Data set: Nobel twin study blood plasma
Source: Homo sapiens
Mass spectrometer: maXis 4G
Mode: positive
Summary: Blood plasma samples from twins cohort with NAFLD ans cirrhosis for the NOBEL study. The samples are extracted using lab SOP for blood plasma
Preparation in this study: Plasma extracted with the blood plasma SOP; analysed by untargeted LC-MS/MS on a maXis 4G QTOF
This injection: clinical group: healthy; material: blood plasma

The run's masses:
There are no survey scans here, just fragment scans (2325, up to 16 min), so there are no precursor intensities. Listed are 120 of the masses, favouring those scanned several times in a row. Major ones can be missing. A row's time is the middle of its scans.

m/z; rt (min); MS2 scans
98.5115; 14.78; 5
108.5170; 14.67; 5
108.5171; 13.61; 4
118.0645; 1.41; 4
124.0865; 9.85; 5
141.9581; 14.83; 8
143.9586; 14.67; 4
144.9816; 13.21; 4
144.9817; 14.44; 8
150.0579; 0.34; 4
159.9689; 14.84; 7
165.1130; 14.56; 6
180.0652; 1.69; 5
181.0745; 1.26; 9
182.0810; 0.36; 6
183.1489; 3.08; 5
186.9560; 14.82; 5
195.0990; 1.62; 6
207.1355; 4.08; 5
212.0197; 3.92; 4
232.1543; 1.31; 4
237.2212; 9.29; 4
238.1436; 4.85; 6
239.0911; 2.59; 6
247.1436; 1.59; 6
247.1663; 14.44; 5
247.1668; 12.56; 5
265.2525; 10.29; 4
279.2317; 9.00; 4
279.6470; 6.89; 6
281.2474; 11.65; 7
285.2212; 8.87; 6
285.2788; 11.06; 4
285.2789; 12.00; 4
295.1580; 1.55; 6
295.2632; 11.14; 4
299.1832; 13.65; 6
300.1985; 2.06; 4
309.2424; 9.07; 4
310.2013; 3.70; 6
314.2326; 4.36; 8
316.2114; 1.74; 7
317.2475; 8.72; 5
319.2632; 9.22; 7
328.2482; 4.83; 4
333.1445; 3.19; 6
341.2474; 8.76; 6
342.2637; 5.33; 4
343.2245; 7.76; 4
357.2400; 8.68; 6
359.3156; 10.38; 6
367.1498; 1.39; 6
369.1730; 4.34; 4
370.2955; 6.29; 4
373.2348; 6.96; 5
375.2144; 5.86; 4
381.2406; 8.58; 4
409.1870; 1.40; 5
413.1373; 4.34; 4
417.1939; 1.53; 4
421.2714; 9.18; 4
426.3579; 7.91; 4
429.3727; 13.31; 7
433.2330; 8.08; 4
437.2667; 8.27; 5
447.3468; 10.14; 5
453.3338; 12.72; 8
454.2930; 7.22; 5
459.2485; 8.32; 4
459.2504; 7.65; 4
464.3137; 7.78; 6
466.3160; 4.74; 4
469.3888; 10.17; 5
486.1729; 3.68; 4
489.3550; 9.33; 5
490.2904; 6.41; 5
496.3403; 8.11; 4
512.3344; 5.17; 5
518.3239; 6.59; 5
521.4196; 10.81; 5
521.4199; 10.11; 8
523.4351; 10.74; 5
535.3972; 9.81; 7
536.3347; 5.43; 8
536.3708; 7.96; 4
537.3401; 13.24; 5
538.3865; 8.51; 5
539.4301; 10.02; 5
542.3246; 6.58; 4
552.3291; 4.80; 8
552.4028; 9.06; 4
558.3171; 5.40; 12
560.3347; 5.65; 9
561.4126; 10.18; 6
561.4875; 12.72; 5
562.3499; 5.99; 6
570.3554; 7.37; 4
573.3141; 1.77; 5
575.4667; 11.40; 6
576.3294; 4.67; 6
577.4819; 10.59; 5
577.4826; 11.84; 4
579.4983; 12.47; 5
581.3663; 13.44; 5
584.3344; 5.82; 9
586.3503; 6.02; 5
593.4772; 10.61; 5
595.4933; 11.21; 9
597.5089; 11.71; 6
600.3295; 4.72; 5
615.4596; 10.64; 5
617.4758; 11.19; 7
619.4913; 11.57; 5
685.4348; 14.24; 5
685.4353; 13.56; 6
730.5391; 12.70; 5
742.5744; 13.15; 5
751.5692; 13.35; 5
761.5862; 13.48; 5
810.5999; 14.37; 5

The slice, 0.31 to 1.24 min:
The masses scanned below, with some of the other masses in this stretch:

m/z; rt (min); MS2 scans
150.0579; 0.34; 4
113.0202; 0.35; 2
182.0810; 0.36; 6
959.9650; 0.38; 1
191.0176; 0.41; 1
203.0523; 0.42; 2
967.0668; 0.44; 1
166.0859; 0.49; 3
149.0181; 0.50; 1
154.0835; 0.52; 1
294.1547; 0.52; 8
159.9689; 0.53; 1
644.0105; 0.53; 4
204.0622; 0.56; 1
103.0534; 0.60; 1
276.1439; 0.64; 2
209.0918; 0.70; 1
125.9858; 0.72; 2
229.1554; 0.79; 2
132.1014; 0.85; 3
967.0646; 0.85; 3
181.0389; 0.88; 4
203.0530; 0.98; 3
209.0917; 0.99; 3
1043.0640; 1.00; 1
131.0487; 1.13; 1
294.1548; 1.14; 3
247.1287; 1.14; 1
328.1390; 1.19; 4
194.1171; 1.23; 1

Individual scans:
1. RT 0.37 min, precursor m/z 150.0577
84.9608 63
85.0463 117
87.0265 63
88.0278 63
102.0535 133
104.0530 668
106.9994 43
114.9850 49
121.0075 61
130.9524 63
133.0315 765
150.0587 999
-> Likely Methionine, CSCCC(N)C(=O)O (C5H11NO2S, [M+H]+). Estimated probability 0.74. Class: Carboxylic acids and derivatives. A better scan would help confirm this.
Chance of each structure for C5H11NO2S [M+H]+: Methionine, CSCCC(N)C(=O)O: 74% | not listed: 26%
Assigned peaks: m/z 150.0587 precursor | m/z 133.0315 C5H9O2S+ (NH3 lost) | m/z 104.0530 C4H10NS+ (CH2O2 lost) | m/z 87.0265 C4H7S+ (CH5NO2 lost)

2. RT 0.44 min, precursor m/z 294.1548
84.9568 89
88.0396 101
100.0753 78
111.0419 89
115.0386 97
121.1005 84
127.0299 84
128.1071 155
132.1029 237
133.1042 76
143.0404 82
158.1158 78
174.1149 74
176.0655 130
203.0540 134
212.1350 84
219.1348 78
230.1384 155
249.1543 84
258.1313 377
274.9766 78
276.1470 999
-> C12H24NO7+; most likely C12H23NO7 as [M+H]+. No structure assigned.

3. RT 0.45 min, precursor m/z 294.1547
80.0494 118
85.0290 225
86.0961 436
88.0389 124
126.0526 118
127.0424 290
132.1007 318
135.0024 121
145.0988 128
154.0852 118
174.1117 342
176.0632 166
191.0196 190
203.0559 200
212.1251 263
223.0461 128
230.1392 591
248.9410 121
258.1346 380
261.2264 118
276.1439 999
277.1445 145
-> Ion formula C12H24NO7+; adduct and structure open.

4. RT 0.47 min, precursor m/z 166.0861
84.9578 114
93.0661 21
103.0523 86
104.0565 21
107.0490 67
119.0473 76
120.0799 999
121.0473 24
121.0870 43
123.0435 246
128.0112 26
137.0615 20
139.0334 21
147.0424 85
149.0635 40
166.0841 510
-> Ranked ion formulas (unconfirmed): C9H12NO2+, score 0.84. The first would be C9H11NO2 as [M+H]+. Under C9H12NO2+: assigned product ions: 123.0435 C7H7O2+, 120.0799 C8H10N+, 107.0490 C7H7O+. Losses from the precursor: CH2O2 to 120.0799.

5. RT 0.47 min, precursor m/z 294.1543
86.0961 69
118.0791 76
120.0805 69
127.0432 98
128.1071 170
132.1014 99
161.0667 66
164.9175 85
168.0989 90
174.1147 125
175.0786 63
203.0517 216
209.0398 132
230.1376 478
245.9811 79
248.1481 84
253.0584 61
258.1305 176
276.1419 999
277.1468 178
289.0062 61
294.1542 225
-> Ion formula C12H24NO7+; adduct and structure open.

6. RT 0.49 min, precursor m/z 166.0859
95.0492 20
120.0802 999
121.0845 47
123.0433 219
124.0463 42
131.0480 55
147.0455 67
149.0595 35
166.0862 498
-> Likely Phenylalanine, NC(Cc1ccccc1)C(=O)O (C9H11NO2, [M+H]+). Estimated probability 0.90. Class: Carboxylic acids and derivatives.
Chance of each structure for C9H11NO2 [M+H]+: Phenylalanine, NC(Cc1ccccc1)C(=O)O: 90% | not listed: 10%
Assigned peaks: m/z 166.0862 precursor | m/z 131.0480 C9H7O+ (H2O + NH3 lost) | m/z 123.0433 C7H7O2+ (C2H5N lost) | m/z 120.0802 C8H10N+ phenylalanine immonium

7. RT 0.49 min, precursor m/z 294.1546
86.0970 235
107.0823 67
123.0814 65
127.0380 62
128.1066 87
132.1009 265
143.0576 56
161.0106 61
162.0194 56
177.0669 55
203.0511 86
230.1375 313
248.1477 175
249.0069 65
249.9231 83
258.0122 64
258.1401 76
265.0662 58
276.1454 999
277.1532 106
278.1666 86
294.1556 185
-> C12H24NO7+; most likely C12H23NO7 as [M+H]+. No structure assigned.

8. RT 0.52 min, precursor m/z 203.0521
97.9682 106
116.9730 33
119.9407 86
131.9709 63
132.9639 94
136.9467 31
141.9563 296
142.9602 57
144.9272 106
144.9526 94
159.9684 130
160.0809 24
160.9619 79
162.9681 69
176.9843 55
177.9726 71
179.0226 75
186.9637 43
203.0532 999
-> Ion formula probably C6H12NaO6+. A better scan would help confirm this.

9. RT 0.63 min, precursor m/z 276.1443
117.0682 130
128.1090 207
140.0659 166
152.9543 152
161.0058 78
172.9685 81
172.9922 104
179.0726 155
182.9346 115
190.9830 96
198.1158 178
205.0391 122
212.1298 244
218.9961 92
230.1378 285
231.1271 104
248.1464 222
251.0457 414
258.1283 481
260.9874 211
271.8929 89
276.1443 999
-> Ion formula probably C12H22NO6+. Some main peaks are unassigned, so the spectrum may be mixed.

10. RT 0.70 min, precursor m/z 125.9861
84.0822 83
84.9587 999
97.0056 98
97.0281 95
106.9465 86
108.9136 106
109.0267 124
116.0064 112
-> Likely inorganic or metal-containing ion. Estimated probability 0.80.

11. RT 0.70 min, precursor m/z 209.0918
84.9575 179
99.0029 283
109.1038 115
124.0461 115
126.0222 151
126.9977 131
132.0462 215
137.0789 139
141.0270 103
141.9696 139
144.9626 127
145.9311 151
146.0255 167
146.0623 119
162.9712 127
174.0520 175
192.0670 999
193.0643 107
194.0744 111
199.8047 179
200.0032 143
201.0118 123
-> C10H13N2O3+; most likely C10H12N2O3 as [M+H]+. No structure assigned. Some main peaks are unassigned, so the spectrum may be mixed.

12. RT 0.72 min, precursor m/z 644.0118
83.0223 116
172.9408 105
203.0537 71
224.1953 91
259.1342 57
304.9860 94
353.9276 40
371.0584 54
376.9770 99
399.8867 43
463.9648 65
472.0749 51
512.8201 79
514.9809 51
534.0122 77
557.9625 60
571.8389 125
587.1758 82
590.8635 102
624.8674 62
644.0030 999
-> Likely inorganic or metal-containing ion. Estimated probability 0.65.

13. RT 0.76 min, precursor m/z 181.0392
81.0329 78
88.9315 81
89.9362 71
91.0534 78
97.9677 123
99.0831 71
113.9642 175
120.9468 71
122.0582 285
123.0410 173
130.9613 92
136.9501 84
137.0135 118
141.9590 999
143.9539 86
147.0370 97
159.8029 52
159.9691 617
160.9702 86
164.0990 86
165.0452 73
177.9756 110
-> Likely inorganic or metal-containing ion. A better scan would help confirm this. Estimated probability 0.75.

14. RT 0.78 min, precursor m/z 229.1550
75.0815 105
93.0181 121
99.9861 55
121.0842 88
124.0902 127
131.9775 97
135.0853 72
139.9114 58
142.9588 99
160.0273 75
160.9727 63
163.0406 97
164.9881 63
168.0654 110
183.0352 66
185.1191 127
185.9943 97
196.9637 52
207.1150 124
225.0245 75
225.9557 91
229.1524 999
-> Ion formula probably C11H21N2O3+. A better scan would help confirm this.

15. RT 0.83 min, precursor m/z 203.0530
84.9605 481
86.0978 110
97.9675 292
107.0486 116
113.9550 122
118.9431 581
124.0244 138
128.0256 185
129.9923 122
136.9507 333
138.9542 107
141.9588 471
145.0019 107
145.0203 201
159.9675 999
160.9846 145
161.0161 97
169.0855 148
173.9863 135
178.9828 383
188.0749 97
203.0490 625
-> No annotation.

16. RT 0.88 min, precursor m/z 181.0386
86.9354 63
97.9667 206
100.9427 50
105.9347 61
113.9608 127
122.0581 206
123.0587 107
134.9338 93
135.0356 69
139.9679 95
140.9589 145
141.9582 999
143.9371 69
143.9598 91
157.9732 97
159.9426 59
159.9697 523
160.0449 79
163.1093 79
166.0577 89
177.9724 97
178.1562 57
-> Likely inorganic or metal-containing ion. Estimated probability 0.65.

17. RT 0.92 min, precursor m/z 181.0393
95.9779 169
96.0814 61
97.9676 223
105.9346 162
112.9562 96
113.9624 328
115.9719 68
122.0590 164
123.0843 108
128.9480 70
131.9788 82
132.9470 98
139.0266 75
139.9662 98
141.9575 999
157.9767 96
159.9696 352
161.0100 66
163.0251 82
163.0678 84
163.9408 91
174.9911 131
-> Likely inorganic or metal-containing ion. Estimated probability 0.65.

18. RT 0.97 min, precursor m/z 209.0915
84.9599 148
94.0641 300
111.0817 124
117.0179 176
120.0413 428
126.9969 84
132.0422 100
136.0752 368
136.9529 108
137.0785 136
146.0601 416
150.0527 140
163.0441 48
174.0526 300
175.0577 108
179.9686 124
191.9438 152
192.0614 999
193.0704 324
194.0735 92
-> Ion formula C10H13N2O3+; adduct and structure open. A better scan would help confirm this.

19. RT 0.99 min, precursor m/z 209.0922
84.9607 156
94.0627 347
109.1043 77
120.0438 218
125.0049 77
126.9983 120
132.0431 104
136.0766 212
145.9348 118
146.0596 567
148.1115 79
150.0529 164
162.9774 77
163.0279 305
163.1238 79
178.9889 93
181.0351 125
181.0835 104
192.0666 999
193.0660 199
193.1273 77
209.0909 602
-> Ion formula C10H13N2O3+; adduct and structure open.

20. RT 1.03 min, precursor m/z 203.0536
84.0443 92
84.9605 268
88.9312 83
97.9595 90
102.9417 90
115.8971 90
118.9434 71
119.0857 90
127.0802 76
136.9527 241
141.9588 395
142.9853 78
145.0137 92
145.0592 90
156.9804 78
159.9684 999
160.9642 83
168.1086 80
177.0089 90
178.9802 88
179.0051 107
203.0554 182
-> Ion formula probably C7H8N4NaO2+. This ion alone may not settle the call. Some main peaks are unassigned, so the spectrum may be mixed.

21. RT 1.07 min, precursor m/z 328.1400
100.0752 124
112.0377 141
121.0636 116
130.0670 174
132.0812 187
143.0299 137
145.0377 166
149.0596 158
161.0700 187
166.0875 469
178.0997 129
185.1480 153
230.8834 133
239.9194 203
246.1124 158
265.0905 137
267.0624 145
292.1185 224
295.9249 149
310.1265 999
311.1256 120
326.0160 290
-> Ion formula C15H22NO7+; adduct and structure open. A better scan would help confirm this.

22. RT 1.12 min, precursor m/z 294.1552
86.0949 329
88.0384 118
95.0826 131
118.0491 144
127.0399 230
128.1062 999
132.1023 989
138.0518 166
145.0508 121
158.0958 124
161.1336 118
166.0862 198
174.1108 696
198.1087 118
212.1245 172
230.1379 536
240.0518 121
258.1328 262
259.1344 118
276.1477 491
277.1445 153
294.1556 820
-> Losses from the precursor: 2 H2O to 258.1328, CH2O2 + H2O to 230.1379, C6H10O5 to 132.1023. Small ions: 158.0958 C11H12N+, 145.0508 C7H5N4+, 128.1062 C7H14NO+, 118.0491 C4H8NO3+.

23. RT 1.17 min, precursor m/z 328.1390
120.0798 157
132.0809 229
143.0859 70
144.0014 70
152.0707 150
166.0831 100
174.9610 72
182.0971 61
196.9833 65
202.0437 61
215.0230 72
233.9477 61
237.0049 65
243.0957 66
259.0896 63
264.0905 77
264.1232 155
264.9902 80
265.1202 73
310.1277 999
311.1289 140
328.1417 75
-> Ion formula probably C15H22NO7+. Estimated probability 0.87.
Assigned peaks: m/z 328.1417 precursor | m/z 310.1277 C15H20NO6+ (H2O lost) | m/z 152.0707 C8H10NO2+ | m/z 143.0859 C11H11+ | m/z 132.0809 C9H10N+ | m/z 120.0798 C8H10N+

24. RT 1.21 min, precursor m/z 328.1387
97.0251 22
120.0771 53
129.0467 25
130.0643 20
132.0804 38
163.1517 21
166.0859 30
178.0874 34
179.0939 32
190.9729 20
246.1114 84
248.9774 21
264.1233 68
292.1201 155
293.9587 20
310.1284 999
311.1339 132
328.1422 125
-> C15H22NO7+; most likely C15H21NO7 as [M+H]+. No structure assigned. Estimated probability 0.76.
Assigned peaks: m/z 310.1284 C15H20NO6+ (H2O lost) | m/z 246.1114 C14H16NO3+

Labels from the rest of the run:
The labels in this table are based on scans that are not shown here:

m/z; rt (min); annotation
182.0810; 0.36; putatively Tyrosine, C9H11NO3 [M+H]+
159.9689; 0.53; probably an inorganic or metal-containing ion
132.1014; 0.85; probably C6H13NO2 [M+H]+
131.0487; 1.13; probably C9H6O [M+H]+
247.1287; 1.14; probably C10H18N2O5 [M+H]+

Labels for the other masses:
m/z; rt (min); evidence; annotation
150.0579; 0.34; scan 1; likely Methionine, C5H11NO2S [M+H]+
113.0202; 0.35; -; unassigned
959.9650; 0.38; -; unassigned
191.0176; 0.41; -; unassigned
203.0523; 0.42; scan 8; tentatively C6H12NaO6+
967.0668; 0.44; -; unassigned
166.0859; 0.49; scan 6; likely Phenylalanine, C9H11NO2 [M+H]+
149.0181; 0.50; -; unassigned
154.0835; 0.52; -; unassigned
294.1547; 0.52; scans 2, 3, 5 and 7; probably C12H23NO7 [M+H]+
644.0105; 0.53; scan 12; probably an inorganic or metal-containing ion
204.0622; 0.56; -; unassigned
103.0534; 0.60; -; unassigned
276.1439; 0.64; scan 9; tentatively C12H22NO6+ (the spectrum may be mixed)
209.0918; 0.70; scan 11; probably C10H12N2O3 [M+H]+ (the spectrum may be mixed)
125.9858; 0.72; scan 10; probably an inorganic or metal-containing ion
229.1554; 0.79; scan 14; tentatively C11H21N2O3+
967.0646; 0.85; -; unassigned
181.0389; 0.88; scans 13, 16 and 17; probably an inorganic or metal-containing ion
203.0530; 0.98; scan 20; tentatively C7H8N4NaO2+ (the spectrum may be mixed)
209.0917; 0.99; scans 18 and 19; probably C10H13N2O3+
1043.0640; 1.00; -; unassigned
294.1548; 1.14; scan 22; unassigned
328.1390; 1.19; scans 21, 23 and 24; probably C15H21NO7 [M+H]+
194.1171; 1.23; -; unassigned